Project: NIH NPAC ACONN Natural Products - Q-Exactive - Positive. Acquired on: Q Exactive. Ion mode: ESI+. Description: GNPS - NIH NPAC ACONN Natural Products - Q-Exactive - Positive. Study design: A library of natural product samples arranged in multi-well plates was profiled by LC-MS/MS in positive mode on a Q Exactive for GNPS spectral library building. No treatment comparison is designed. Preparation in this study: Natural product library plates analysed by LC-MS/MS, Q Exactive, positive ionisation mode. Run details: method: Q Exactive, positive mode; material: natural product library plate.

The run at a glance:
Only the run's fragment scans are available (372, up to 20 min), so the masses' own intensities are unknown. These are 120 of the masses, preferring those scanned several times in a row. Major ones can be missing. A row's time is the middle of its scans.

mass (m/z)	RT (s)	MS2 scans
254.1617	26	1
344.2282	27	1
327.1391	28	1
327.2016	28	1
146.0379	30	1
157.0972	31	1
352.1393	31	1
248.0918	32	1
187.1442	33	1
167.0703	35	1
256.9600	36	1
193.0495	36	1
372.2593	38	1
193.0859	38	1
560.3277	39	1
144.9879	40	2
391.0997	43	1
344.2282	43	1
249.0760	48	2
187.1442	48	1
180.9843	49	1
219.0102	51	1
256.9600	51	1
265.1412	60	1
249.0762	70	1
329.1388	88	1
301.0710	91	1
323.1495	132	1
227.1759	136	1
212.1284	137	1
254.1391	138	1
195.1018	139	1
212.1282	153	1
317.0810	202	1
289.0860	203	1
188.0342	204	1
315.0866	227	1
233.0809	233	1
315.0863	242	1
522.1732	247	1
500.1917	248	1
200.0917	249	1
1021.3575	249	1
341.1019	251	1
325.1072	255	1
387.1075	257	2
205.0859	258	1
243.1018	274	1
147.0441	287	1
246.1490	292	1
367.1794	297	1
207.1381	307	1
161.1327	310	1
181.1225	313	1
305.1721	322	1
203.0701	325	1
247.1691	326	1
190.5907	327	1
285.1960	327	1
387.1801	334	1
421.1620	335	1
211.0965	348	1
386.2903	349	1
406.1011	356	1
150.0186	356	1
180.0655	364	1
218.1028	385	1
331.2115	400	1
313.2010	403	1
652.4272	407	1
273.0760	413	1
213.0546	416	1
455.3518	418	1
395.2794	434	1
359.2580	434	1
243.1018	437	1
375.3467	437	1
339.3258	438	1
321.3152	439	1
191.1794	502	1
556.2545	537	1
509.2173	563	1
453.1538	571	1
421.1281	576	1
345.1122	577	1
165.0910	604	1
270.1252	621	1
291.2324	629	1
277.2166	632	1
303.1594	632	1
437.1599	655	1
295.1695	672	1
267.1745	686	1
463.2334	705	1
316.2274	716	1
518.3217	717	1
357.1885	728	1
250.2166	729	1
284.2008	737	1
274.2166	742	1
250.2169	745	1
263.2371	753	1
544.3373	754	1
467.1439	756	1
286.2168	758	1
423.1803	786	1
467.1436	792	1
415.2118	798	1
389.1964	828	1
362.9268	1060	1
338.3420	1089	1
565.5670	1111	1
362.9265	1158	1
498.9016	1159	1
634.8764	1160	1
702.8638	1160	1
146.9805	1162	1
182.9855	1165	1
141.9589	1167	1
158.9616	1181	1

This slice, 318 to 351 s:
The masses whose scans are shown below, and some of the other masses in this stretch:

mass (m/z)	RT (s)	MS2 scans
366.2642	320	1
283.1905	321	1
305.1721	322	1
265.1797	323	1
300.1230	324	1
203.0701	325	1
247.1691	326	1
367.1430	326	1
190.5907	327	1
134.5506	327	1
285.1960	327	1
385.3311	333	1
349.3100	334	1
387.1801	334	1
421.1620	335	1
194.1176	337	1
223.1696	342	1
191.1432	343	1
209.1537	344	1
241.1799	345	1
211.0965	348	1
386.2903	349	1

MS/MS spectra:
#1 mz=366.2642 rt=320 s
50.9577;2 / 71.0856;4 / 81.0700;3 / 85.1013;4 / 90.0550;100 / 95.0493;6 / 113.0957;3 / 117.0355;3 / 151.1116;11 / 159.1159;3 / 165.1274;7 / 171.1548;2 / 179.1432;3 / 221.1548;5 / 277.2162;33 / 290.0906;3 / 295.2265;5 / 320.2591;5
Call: Likely formula C21H35NO4 ([M+H]+, ion C21H36NO4+). Class: Carboxylic acids and derivatives.
Fragment ions: 320.2591: C20H34NO2+ (loss of CH2O2); 295.2265: C18H31O3+ (loss of C3H5NO); 277.2162: C18H29O2+ (loss of C3H7NO2); 165.1274: C11H17O+; 151.1116: C10H15O+; 95.0493: C6H7O+; 90.0550: C3H8NO2+
Ranked candidates for C21H35NO4 [M+H]+: 0.16 CCCCCc1ccc(CCCCCCCCC(=O)NC(C)C(=O)O)o1 (in silico); 0.04 CCCCCCc1ccc(CCCCCCCC(=O)NC(C)C(=O)O)o1 (in silico); 0.03 CCCCCc1cc(C)c(CCCCCCCC(=O)NC(C)C(=O)O)o1 (in silico); 0.77 not listed

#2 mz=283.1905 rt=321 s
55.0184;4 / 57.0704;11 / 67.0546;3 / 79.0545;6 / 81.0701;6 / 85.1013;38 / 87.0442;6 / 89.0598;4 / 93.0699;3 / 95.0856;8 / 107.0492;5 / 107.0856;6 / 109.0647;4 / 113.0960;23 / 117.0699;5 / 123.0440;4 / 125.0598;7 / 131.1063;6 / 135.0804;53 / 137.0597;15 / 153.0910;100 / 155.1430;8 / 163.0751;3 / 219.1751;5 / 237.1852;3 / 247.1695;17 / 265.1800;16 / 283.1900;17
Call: Level 2: 8-hydroxy-2-[(1S)-1-hydroxyheptyl]-2,3,4,6,7,8-hexahydrochromen-5-one | C16H26O4 | [M+H]+ | CCCCCCC(O)C1CCC2=C(O1)C(O)CCC2=O.
Fragment ions: 283.1900: precursor; 265.1800: C16H25O3+ (loss of H2O); 247.1695: C16H23O2+ (loss of 2 H2O); 237.1852: C15H25O2+ (loss of CH2O2); 219.1751: C15H23O+ (loss of CH2O2 + H2O); 155.1430: C10H19O+; 153.0910: C9H13O2+; 137.0597: C8H9O2+; 135.0804: C9H11O+; 131.1063: C7H15O2+; 125.0598: C7H9O2+; 123.0440: C7H7O2+; 117.0699: C9H9+; 113.0960: C7H13O+; 109.0647: C7H9O+; 107.0856: C8H11+; 107.0492: C7H7O+; 95.0856: C7H11+; 93.0699: C7H9+; 87.0442: C4H7O2+; 85.1013: C6H13+ from *CCCCCC; 81.0701: C6H9+; 79.0545: C6H7+; 67.0546: C5H7+; 57.0704: C4H9+ from *CCCC; 55.0184: C3H3O+

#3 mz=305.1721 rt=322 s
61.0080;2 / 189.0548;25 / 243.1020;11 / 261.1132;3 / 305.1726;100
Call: Comes out with scan 2, and together they fit one molecule, C16H26O4, as [M+H]+ there and [M+Na]+ here. That would make the ion C16H26NaO4+.

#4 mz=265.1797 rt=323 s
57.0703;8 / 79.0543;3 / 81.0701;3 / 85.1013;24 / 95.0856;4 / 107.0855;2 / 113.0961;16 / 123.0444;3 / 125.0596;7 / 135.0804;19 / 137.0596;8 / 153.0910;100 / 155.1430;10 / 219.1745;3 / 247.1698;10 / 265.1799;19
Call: Appears at about the same time as scan 2, and together they fit one molecule, C16H26O4, as [M+H]+ there and [M+H-H2O]+ here. So this ion is probably C16H25O3+.
Fragment ions: 265.1799: precursor; 247.1698: C16H23O2+ (loss of H2O); 155.1430: C10H19O+; 153.0910: C9H13O2+; 137.0596: C8H9O2+; 135.0804: C9H11O+; 125.0596: C7H9O2+; 113.0961: C7H13O+; 85.1013: C6H13+; 57.0703: C4H9+

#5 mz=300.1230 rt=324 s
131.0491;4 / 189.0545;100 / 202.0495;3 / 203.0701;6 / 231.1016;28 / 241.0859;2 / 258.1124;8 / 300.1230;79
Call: Best formula C17H17NO4 as [M+H]+; not identified further.
Fragment ions: 300.1230: precursor; 258.1124: C15H16NO3+ (loss of C2H2O); 231.1016: C14H15O3+ (loss of C3H3NO); 203.0701: C12H11O3+ (loss of C5H7NO); 189.0545: C11H9O3+; 131.0491: C9H7O+

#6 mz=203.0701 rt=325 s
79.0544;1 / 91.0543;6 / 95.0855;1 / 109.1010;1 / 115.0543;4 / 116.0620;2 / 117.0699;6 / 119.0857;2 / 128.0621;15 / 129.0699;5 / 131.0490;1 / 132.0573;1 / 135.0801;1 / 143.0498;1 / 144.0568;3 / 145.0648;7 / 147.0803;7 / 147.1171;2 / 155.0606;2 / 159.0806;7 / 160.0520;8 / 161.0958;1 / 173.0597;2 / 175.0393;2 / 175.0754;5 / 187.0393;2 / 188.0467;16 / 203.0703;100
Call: The ion is C12H11O3+.
Fragment ions: 203.0703: precursor; 188.0467: C11H8O3+•; 187.0393: C11H7O3+ (loss of CH4); 175.0754: C11H11O2+ (loss of CO); 175.0393: C10H7O3+ (loss of C2H4); 173.0597: C11H9O2+ (loss of CH2O); 160.0520: C10H8O2+•; 159.0806: C11H11O+ (loss of CO2); 147.0803: C10H11O+ (loss of C2O2); 145.0648: C10H9O+ (loss of C2H2O2); 144.0568: C10H8O+•; 143.0498: C10H7O+ (loss of C2H4O2); 131.0490: C9H7O+ (loss of C3H4O2); 129.0699: C10H9+ (loss of C2H2O3); 128.0621: C10H8+•; 119.0857: C9H11+ (loss of C3O3); 117.0699: C9H9+ (loss of C3H2O3); 116.0620: C9H8+•; 115.0543: C9H7+ (loss of C3H4O3); 91.0543: C7H7+; 79.0544: C6H7+

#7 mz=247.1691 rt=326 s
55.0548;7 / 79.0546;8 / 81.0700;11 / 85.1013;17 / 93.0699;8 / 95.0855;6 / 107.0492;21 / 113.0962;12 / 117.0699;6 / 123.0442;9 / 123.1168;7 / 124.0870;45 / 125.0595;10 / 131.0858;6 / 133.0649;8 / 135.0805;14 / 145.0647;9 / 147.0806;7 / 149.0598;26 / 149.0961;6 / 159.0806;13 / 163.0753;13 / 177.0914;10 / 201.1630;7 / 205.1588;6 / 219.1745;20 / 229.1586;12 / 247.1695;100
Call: Comes out with scan 2, and the two masses fit one molecule, C16H26O4, as [M+H]+ there and [M+H-2H2O]+ here. The ion is then C16H23O2+.
Fragment ions: 247.1695: precursor; 229.1586: C16H21O+ (loss of H2O); 219.1745: C15H23O+ (loss of CO); 205.1588: C14H21O+ (loss of C2H2O); 201.1630: C15H21+ (loss of CH2O2); 177.0914: C11H13O2+ (loss of C5H10); 163.0753: C10H11O2+ (loss of C6H12); 159.0806: C11H11O+ (loss of C5H12O); 149.0961: C10H13O+ (loss of C6H10O); 149.0598: C9H9O2+ (loss of C7H14); 147.0806: C10H11O+; 145.0647: C10H9O+; 135.0805: C9H11O+; 133.0649: C9H9O+; 131.0858: C10H11+; 125.0595: C7H9O2+; 123.1168: C9H15+; 123.0442: C7H7O2+; 117.0699: C9H9+; 113.0962: C7H13O+; 107.0492: C7H7O+; 95.0855: C7H11+; 93.0699: C7H9+; 85.1013: C6H13+; 81.0700: C6H9+; 79.0546: C6H7+; 55.0548: C4H7+

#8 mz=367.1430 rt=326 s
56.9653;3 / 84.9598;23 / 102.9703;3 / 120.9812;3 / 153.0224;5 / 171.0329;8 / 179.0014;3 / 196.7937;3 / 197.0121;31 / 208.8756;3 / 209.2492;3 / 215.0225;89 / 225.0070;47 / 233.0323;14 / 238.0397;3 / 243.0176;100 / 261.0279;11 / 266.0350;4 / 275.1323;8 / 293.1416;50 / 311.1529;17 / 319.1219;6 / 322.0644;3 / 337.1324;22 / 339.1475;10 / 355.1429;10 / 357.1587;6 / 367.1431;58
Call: Neutral losses: CH2O to 337.1324, C2H2O3 to 293.1416. No confident formula. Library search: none.

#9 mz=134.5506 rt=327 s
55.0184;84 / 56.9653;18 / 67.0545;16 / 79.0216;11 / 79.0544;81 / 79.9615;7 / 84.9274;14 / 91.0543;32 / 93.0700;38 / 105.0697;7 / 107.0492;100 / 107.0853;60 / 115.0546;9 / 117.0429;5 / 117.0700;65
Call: No confident formula. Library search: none.

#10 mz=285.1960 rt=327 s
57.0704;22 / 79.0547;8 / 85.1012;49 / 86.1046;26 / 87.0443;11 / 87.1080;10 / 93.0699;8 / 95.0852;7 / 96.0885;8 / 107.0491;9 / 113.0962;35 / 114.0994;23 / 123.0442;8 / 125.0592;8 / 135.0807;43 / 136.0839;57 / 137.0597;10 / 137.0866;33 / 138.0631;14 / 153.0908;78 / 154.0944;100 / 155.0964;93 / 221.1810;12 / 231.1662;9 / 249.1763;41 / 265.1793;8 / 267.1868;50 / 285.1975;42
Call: Neutral losses: CH2O2 + H2O to 221.1810. Small ions: 135.0807 C9H11O+, 113.0962 C7H13O+, 107.0491 C7H7O+, 95.0852 C7H11+, 93.0699 C7H9+, 85.1012 C6H13+, 79.0547 C6H7+. No confident formula. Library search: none.

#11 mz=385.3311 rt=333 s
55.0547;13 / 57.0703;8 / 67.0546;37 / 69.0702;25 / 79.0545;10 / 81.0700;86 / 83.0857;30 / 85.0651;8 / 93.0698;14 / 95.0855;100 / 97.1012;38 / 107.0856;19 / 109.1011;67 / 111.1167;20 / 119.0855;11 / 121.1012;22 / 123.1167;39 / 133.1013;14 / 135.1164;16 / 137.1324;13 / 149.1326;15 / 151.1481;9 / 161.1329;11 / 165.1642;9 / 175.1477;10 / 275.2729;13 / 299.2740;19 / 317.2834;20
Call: Likely formula C23H44O4 ([M+H]+, ion C23H45O4+).
Fragment ions: 317.2834: C22H37O+; 299.2740: C22H35+; 275.2729: C20H35+; 175.1477: C13H19+; 165.1642: C12H21+; 161.1329: C12H17+; 151.1481: C11H19+; 149.1326: C11H17+; 137.1324: C10H17+; 135.1164: C10H15+; 133.1013: C10H13+; 123.1167: C9H15+; 121.1012: C9H13+; 119.0855: C9H11+; 111.1167: C8H15+; 109.1011: C8H13+; 107.0856: C8H11+; 97.1012: C7H13+; 95.0855: C7H11+; 93.0698: C7H9+; 85.0651: C5H9O+; 83.0857: C6H11+; 81.0700: C6H9+; 79.0545: C6H7+; 69.0702: C5H9+; 67.0546: C5H7+; 57.0703: C4H9+; 55.0547: C4H7+

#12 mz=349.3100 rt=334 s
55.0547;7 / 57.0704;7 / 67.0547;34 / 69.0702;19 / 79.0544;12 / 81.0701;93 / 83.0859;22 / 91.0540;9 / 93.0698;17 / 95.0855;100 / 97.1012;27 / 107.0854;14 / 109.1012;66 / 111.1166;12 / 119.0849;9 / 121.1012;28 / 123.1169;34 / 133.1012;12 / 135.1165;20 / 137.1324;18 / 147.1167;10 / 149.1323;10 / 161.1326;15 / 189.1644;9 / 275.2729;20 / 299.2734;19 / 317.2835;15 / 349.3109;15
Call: Elutes with scan 11, and together they fit one molecule, C23H44O4, as [M+H]+ there and [M+H-2H2O]+ here. That would make the ion C23H41O2+.
Fragment ions: 349.3109: precursor; 317.2835: C22H37O+ (loss of CH4O); 299.2734: C22H35+; 275.2729: C20H35+ (loss of C3H6O2); 189.1644: C14H21+; 161.1326: C12H17+; 149.1323: C11H17+; 147.1167: C11H15+; 137.1324: C10H17+; 135.1165: C10H15+; 133.1012: C10H13+; 123.1169: C9H15+; 121.1012: C9H13+; 119.0849: C9H11+; 111.1166: C8H15+; 109.1012: C8H13+; 107.0854: C8H11+; 97.1012: C7H13+; 95.0855: C7H11+; 93.0698: C7H9+; 91.0540: C7H7+; 83.0859: C6H11+; 81.0701: C6H9+; 79.0544: C6H7+; 69.0702: C5H9+; 67.0547: C5H7+; 57.0704: C4H9+; 55.0547: C4H7+

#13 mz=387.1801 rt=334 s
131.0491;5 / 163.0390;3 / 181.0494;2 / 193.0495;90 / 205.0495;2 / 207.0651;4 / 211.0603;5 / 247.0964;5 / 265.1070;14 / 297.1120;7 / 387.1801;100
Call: Likely formula C22H26O6 ([M+H]+, ion C22H27O6+).
Fragment ions: 387.1801: precursor; 297.1120: C18H17O4+ (loss of C4H10O2); 265.1070: C14H17O5+; 247.0964: C14H15O4+; 211.0603: C10H11O5+; 207.0651: C11H11O4+; 193.0495: C10H9O4+; 131.0491: C9H7O+
Ranked candidates for C22H26O6 [M+H]+: 0.43 COc1cc(OC)c2c(c1CC(O)C(C)(C)O)OC(c1ccccc1)CC2=O; 0.57 not listed

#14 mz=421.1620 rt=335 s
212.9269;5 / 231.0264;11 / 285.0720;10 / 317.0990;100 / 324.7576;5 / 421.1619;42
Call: Best ion formula, uncertain: C23H26NaO6+.
Fragment ions: 421.1619: precursor; 317.0990: C15H18NaO6+; 231.0264: C10H8NaO5+

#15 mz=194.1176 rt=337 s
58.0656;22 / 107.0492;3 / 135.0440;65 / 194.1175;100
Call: Tentatively (4-carboxyphenyl)methyl-trimethylazanium, C[N+](C)(C)Cc1ccc(C(=O)O)cc1 (C11H16NO2, [M]+).
Fragment ions: 194.1175: precursor; 135.0440: C8H7O2+ (loss of C3H9N); 107.0492: C7H7O+ (loss of C4H9NO); 58.0656: C3H8N+
Ranked candidates for C11H16NO2 [M]+: 0.58 (4-carboxyphenyl)methyl-trimethylazanium, C[N+](C)(C)Cc1ccc(C(=O)O)cc1; 0.06 (3-carboxyphenyl)methyl-trimethylazanium, C[N+](C)(C)Cc1cccc(C(=O)O)c1; 0.36 not listed

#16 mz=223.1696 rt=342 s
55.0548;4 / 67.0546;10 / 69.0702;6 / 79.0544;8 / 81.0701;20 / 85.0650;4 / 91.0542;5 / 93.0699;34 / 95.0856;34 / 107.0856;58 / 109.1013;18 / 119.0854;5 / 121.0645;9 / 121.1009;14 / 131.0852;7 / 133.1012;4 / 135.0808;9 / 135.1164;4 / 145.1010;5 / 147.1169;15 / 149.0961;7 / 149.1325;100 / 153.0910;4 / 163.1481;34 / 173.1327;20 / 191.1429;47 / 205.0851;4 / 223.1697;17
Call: The ion is C14H23O2+.
Fragment ions: 223.1697: precursor; 191.1429: C13H19O+ (loss of CH4O); 173.1327: C13H17+; 163.1481: C12H19+ (loss of C2H4O2); 153.0910: C9H13O2+ (loss of C5H10); 149.1325: C11H17+ (loss of C3H6O2); 149.0961: C10H13O+ (loss of C4H10O); 147.1169: C11H15+ (loss of C3H8O2); 145.1010: C11H13+; 135.1164: C10H15+ (loss of C4H8O2); 135.0808: C9H11O+ (loss of C5H12O); 121.1009: C9H13+; 121.0645: C8H9O+; 119.0854: C9H11+; 109.1013: C8H13+; 107.0856: C8H11+; 95.0856: C7H11+; 93.0699: C7H9+; 91.0542: C7H7+; 85.0650: C5H9O+; 81.0701: C6H9+; 79.0544: C6H7+; 69.0702: C5H9+; 67.0546: C5H7+

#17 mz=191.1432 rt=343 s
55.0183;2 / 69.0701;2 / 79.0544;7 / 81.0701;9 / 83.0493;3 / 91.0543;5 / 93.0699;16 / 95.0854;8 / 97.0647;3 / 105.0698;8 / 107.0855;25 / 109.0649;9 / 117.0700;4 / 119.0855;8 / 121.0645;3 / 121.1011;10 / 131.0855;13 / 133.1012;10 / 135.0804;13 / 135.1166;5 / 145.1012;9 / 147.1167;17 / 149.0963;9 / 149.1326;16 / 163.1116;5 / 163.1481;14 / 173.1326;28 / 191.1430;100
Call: The ion is C13H19O+.
Fragment ions: 191.1430: precursor; 173.1326: C13H17+ (loss of H2O); 163.1481: C12H19+ (loss of CO); 163.1116: C11H15O+ (loss of C2H4); 149.1326: C11H17+ (loss of C2H2O); 149.0963: C10H13O+ (loss of C3H6); 147.1167: C11H15+ (loss of C2H4O); 145.1012: C11H13+ (loss of C2H6O); 135.1166: C10H15+ (loss of C3H4O); 135.0804: C9H11O+ (loss of C4H8); 133.1012: C10H13+ (loss of C3H6O); 131.0855: C10H11+ (loss of C3H8O); 121.1011: C9H13+ (loss of C4H6O); 121.0645: C8H9O+ (loss of C5H10); 119.0855: C9H11+ (loss of C4H8O); 117.0700: C9H9+ (loss of C4H10O); 109.0649: C7H9O+ (loss of C6H10); 107.0855: C8H11+ (loss of C5H8O); 105.0698: C8H9+ (loss of C5H10O); 97.0647: C6H9O+ (loss of C7H10); 95.0854: C7H11+ (loss of C6H8O); 93.0699: C7H9+ (loss of C6H10O); 91.0543: C7H7+; 83.0493: C5H7O+; 81.0701: C6H9+; 79.0544: C6H7+; 69.0701: C5H9+; 55.0183: C3H3O+

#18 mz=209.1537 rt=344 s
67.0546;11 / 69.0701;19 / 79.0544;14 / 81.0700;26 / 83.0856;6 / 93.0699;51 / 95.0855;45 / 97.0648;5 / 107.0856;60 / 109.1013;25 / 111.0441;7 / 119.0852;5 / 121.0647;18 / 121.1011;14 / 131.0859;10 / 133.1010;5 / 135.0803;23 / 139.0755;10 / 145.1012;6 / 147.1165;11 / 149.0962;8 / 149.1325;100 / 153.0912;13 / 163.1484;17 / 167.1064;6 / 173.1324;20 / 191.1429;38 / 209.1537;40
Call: The ion is C13H21O2+.
Fragment ions: 209.1537: precursor; 191.1429: C13H19O+ (loss of H2O); 173.1324: C13H17+ (loss of 2 H2O); 167.1064: C10H15O2+ (loss of C3H6); 163.1484: C12H19+ (loss of CH2O2); 153.0912: C9H13O2+ (loss of C4H8); 149.1325: C11H17+ (loss of C2H4O2); 149.0962: C10H13O+ (loss of C3H8O); 147.1165: C11H15+ (loss of C2H6O2); 145.1012: C11H13+; 139.0755: C8H11O2+ (loss of C5H10); 135.0803: C9H11O+ (loss of C4H10O); 133.1010: C10H13+ (loss of C3H8O2); 131.0859: C10H11+; 121.1011: C9H13+ (loss of C4H8O2); 121.0647: C8H9O+ (loss of C5H12O); 119.0852: C9H11+ (loss of C4H10O2); 111.0441: C6H7O2+ (loss of C7H14); 109.1013: C8H13+; 107.0856: C8H11+; 97.0648: C6H9O+; 95.0855: C7H11+; 93.0699: C7H9+; 83.0856: C6H11+; 81.0700: C6H9+; 79.0544: C6H7+; 69.0701: C5H9+; 67.0546: C5H7+

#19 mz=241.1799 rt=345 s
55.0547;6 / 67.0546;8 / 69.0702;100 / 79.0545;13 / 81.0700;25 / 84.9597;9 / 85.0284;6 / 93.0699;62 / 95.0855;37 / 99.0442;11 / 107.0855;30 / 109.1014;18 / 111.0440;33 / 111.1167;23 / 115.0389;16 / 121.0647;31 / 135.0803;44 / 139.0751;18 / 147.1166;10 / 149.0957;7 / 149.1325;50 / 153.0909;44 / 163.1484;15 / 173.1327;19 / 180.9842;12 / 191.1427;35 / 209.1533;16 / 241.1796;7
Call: The ion is C14H25O3+.
Fragment ions: 241.1796: precursor; 209.1533: C13H21O2+ (loss of CH4O); 191.1427: C13H19O+; 173.1327: C13H17+; 163.1484: C12H19+ (loss of C2H6O3); 153.0909: C9H13O2+ (loss of C5H12O); 149.1325: C11H17+ (loss of C3H8O3); 147.1166: C11H15+; 139.0751: C8H11O2+; 121.0647: C8H9O+; 115.0389: C5H7O3+; 111.1167: C8H15+; 111.0440: C6H7O2+; 109.1014: C8H13+; 107.0855: C8H11+; 99.0442: C5H7O2+; 95.0855: C7H11+; 93.0699: C7H9+; 85.0284: C4H5O2+; 81.0700: C6H9+; 79.0545: C6H7+; 69.0702: C5H9+; 67.0546: C5H7+; 55.0547: C4H7+

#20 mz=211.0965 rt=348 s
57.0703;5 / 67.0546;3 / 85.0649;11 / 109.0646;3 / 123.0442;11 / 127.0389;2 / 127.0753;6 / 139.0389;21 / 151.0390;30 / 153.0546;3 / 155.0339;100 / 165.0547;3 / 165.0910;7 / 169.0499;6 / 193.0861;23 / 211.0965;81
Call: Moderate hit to phlorisovalerophenone, CC(C)CC(=O)c1c(O)cc(O)cc1O; C11H14O4 as [M+H]+. The formula is firmer than the structure.
Fragment ions: 211.0965: precursor; 193.0861: C11H13O3+ (loss of H2O); 169.0499: C8H9O4+ (loss of C3H6); 165.0910: C10H13O2+ (loss of CH2O2); 165.0547: C9H9O3+ (loss of C2H6O); 155.0339: C7H7O4+ (loss of C4H8); 153.0546: C8H9O3+ (loss of C3H6O); 151.0390: C8H7O3+ (loss of C3H8O); 139.0389: C7H7O3+ (loss of C4H8O); 127.0753: C7H11O2+ (loss of C4H4O2); 127.0389: C6H7O3+ (loss of C5H8O); 123.0442: C7H7O2+ (loss of C4H8O2); 109.0646: C7H9O+

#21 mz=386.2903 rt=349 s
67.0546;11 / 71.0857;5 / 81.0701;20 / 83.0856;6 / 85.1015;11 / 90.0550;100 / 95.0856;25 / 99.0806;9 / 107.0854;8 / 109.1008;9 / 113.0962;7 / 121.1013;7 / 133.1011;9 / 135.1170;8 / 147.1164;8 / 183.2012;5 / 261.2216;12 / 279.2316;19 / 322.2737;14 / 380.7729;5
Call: A weak lead: FA 18:1;O2 amide of alanine, C21H39NO5, [M+H]+.
Fragment ions: 322.2737: C20H36NO2+ (loss of CH2O2 + H2O); 279.2316: C18H31O2+; 261.2216: C18H29O+; 147.1164: C11H15+; 135.1170: C10H15+; 133.1011: C10H13+; 121.1013: C9H13+; 113.0962: C7H13O+; 109.1008: C8H13+; 107.0854: C8H11+; 99.0806: C6H11O+; 95.0856: C7H11+; 90.0550: C3H8NO2+; 85.1015: C6H13+; 83.0856: C6H11+; 81.0701: C6H9+; 71.0857: C5H11+; 67.0546: C5H7+

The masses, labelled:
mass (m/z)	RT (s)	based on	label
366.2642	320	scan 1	probably C21H35NO4 [M+H]+
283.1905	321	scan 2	putatively 8-hydroxy-2-[(1S)-1-hydroxyheptyl]-2,3,4,6,7,8-hexahydrochromen-5-one, C16H26O4 [M+H]+
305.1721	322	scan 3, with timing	probably [M+Na]+ of the molecule that gives 283.1905 (C16H26O4)
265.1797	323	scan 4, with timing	probably [M+H-H2O]+ of the molecule that gives 283.1905 (C16H26O4)
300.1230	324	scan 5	probably C17H17NO4 [M+H]+
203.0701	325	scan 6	C12H11O3+
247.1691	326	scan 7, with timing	probably [M+H-2H2O]+ of the molecule that gives 283.1905 (C16H26O4)
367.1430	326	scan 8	unassigned
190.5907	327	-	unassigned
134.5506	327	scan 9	unassigned
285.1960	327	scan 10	unassigned
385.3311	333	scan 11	probably C23H44O4 [M+H]+
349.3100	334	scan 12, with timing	probably [M+H-2H2O]+ of the molecule that gives 385.3311 (C23H44O4)
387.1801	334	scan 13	probably C22H26O6 [M+H]+
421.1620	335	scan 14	tentatively C23H26NaO6+
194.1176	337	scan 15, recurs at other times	tentatively (4-carboxyphenyl)methyl-trimethylazanium, C11H16NO2 [M]+, usually a lab contaminant (perhaps background, or a peak's tail)
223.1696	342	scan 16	C14H23O2+
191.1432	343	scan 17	C13H19O+
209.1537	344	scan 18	C13H21O2+
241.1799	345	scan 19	C14H25O3+
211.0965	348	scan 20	tentatively phlorisovalerophenone or an isomer, C11H14O4 [M+H]+
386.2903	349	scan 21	tentatively FA 18:1;O2 amide of alanine, C21H39NO5 [M+H]+

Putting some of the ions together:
- At 321 s, 4 masses probably come from one molecule, putatively 8-hydroxy-2-[(1S)-1-hydroxyheptyl]-2,3,4,6,7,8-hexahydrochromen-5-one (C16H26O4): 283.1905 [M+H]+, 305.1721 [M+Na]+, 265.1797 [M+H-H2O]+ and 247.1691 [M+H-2H2O]+.
- At 333 s, 2 masses probably come from one molecule, C23H44O4: 385.3311 [M+H]+ and 349.3100 [M+H-2H2O]+.